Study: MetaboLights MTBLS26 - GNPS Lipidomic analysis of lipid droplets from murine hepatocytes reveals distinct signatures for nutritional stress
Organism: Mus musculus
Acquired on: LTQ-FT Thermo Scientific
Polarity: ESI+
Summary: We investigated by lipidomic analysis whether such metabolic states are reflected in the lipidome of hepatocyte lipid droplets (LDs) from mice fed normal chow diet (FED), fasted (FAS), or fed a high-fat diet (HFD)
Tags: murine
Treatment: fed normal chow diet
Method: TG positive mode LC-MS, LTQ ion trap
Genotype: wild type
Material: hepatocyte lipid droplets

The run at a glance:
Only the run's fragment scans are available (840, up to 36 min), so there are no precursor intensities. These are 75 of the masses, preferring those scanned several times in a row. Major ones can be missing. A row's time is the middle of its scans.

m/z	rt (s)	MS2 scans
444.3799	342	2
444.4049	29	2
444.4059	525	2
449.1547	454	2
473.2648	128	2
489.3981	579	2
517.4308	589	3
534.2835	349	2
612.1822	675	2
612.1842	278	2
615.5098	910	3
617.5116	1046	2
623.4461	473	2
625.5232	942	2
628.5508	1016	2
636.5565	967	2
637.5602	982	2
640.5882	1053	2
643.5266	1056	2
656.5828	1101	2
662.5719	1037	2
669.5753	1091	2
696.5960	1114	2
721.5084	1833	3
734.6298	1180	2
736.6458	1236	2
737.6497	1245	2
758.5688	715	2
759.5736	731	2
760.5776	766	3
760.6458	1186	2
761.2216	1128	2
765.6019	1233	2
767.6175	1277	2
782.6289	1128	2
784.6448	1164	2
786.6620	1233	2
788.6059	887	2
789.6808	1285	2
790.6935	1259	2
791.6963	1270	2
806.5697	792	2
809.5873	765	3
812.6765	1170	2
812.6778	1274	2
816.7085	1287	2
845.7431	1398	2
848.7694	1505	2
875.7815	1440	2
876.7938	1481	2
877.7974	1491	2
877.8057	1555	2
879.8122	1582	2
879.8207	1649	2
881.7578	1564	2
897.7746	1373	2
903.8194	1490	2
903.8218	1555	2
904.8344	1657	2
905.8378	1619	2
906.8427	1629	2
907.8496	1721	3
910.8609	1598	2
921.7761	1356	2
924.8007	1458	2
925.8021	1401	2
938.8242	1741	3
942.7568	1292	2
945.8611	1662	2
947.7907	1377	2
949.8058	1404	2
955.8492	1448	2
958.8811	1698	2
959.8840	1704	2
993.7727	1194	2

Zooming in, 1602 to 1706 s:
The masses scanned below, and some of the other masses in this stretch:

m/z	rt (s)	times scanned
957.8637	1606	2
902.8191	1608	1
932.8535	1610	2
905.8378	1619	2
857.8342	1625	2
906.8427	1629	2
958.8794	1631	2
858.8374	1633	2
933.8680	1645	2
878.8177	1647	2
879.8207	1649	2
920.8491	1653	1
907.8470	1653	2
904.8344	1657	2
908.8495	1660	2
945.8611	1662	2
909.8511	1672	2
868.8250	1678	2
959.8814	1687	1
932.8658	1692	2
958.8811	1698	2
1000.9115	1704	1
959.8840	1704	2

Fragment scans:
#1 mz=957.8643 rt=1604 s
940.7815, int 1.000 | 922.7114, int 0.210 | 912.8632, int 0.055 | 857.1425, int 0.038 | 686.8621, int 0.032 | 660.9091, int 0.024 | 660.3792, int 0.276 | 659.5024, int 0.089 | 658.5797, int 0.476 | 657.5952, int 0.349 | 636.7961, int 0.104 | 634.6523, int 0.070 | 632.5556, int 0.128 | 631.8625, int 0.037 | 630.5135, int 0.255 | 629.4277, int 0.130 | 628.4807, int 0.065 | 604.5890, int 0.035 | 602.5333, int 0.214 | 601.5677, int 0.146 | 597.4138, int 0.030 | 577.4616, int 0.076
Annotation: Tentative composition C61H114NO6+. The selected precursor is its M+1 isotope peak.

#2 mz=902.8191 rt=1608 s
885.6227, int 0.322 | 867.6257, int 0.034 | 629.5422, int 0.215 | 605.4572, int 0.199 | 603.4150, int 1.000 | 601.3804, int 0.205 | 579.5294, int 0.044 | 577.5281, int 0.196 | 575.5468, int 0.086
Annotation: Tentative composition C57H108NO6+. Much of the strong signal is not assigned to this ion.

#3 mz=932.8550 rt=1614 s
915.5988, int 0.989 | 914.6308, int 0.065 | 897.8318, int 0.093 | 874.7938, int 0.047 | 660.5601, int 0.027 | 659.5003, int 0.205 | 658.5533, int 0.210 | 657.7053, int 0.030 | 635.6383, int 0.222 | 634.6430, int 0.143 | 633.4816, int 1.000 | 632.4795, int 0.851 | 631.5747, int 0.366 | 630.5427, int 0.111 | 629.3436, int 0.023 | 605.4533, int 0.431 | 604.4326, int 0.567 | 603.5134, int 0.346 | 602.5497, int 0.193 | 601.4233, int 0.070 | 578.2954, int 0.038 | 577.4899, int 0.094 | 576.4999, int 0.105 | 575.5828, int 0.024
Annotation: Tentative composition C59H114NO6+. A better scan would help confirm this. Much of the strong signal is not assigned to this ion.

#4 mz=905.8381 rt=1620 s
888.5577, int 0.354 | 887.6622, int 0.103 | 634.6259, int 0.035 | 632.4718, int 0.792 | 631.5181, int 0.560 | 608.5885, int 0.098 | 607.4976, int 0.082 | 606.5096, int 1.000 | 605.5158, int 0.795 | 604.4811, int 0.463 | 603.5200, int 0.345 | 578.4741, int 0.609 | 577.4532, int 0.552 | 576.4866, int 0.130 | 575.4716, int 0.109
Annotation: Tentative composition C57H110NO6+. The selected precursor is its M+1 isotope peak.

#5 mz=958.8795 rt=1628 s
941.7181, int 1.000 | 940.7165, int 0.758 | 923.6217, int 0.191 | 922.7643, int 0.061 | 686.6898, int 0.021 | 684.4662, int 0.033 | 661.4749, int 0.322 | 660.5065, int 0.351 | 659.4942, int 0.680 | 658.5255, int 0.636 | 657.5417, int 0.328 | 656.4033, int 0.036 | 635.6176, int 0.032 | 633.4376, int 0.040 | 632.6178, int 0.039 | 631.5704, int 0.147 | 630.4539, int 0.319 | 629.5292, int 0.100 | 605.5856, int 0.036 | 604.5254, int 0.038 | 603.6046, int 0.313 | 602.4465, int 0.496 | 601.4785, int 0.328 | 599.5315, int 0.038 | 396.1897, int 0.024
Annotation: Tentative composition C61H116NO6+. Much of the strong signal is not assigned to this ion.

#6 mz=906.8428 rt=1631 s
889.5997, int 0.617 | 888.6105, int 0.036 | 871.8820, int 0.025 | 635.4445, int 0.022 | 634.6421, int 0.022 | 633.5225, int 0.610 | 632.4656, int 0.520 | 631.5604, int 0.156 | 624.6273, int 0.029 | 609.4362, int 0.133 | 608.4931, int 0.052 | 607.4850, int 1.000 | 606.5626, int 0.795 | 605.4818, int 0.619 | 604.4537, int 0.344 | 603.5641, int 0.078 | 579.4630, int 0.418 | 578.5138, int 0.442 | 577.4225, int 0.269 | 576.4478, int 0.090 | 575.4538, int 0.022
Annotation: Tentative composition C57H112NO6+. A better scan would help confirm this. Much of the strong signal is not assigned to this ion.

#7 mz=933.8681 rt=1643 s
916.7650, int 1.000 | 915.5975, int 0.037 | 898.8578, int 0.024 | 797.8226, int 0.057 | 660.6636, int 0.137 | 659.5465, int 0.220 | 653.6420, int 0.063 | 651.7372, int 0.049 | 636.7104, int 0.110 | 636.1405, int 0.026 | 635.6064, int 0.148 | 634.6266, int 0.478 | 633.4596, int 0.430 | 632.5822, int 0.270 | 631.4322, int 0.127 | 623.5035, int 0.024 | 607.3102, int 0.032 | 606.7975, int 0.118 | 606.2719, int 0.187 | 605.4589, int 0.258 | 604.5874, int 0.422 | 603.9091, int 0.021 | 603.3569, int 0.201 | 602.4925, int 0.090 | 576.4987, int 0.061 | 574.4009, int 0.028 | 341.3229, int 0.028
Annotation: Tentative composition C59H114NO6+. The selected precursor is its M+1 isotope peak.

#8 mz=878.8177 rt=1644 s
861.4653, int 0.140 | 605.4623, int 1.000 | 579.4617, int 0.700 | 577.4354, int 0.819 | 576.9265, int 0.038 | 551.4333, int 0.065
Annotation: Tentative composition C55H108NO6+. Much of the strong signal is not assigned to this ion.

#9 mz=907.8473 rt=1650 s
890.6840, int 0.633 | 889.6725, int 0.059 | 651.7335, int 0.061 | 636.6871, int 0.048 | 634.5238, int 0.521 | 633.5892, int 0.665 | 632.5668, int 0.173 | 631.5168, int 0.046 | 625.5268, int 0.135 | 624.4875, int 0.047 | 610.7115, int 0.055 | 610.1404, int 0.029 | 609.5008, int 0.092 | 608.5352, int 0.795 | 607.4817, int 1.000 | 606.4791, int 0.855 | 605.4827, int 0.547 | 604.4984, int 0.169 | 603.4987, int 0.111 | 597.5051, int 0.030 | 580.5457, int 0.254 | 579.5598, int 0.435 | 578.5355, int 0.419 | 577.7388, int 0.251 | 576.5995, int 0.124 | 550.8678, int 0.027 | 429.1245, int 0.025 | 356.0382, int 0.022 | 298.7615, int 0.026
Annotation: Tentative composition C57H112NO6+. The selected precursor is its M+1 isotope peak.

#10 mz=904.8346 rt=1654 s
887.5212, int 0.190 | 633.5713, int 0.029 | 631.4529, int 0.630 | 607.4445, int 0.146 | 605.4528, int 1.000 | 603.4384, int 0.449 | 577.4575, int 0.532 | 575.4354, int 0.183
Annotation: Tentative composition C57H110NO6+. A better scan would help confirm this. Much of the strong signal is not assigned to this ion.

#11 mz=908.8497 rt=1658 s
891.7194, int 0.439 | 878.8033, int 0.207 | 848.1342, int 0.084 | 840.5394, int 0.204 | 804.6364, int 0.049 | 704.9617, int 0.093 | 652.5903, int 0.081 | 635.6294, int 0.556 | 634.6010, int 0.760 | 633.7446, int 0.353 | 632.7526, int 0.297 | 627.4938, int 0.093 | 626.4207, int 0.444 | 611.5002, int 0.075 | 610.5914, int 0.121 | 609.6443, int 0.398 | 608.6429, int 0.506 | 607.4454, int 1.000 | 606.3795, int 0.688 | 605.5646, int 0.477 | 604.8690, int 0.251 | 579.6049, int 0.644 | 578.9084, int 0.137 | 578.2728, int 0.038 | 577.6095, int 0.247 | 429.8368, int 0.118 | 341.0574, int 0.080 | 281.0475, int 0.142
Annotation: Tentative composition C57H112NO6+. The selected precursor is its M+2 isotope peak.

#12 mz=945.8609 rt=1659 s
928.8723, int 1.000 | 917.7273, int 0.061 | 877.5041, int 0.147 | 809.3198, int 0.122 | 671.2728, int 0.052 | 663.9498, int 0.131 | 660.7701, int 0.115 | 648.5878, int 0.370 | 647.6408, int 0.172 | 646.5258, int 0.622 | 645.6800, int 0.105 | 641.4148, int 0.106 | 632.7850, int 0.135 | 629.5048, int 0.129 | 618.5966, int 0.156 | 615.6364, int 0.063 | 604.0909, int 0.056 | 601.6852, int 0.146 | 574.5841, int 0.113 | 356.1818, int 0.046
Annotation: Tentative composition C59H113N2O6+. This ion alone may not settle the call.

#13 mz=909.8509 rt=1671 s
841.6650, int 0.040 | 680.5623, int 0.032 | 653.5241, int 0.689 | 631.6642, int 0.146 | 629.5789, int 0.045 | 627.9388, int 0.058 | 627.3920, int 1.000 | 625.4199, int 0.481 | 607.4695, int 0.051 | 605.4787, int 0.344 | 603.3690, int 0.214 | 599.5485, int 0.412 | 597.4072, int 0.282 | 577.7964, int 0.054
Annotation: Tentative composition C56H113N2O6+. This ion alone may not settle the call. Much of the strong signal is not assigned to this ion.

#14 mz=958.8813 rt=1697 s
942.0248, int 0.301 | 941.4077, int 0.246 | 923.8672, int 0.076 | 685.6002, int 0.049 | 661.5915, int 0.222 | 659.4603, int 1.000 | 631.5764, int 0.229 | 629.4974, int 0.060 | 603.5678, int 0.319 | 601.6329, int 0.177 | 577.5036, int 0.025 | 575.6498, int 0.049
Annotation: Tentative composition C61H116NO6+. A better scan would help confirm this. Much of the strong signal is not assigned to this ion.

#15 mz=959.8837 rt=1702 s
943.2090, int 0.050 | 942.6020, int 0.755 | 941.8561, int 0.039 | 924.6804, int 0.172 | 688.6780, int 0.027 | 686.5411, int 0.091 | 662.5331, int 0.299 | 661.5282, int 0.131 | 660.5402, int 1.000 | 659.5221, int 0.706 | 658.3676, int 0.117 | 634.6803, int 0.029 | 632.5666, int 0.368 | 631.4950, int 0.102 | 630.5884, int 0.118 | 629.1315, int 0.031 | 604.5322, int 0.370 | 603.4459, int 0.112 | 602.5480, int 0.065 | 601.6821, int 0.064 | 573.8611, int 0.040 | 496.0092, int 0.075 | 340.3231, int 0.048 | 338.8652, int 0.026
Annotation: Tentative composition C61H116NO6+. The selected precursor is its M+1 isotope peak.

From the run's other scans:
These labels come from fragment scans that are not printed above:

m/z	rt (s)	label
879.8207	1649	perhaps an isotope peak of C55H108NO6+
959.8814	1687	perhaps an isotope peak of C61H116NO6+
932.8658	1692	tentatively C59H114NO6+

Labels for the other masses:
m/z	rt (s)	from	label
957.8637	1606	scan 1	perhaps an isotope peak of C61H114NO6+
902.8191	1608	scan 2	tentatively C57H108NO6+ (the spectrum may be mixed)
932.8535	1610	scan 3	tentatively C59H114NO6+ (the spectrum may be mixed)
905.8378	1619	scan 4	perhaps an isotope peak of C57H110NO6+
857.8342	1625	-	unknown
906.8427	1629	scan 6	tentatively C57H112NO6+ (the spectrum may be mixed)
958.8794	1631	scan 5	tentatively C61H116NO6+ (the spectrum may be mixed)
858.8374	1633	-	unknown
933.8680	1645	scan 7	perhaps an isotope peak of C59H114NO6+
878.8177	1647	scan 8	tentatively C55H108NO6+ (the spectrum may be mixed)
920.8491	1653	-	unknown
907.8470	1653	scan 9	perhaps an isotope peak of C57H112NO6+
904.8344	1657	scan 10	tentatively C57H110NO6+ (the spectrum may be mixed)
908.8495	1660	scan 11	perhaps an isotope peak of C57H112NO6+
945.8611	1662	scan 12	tentatively C59H113N2O6+
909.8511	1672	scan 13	tentatively C56H113N2O6+ (the spectrum may be mixed)
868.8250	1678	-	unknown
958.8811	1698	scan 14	tentatively C61H116NO6+ (the spectrum may be mixed)
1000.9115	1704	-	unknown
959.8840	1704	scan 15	perhaps an isotope peak of C61H116NO6+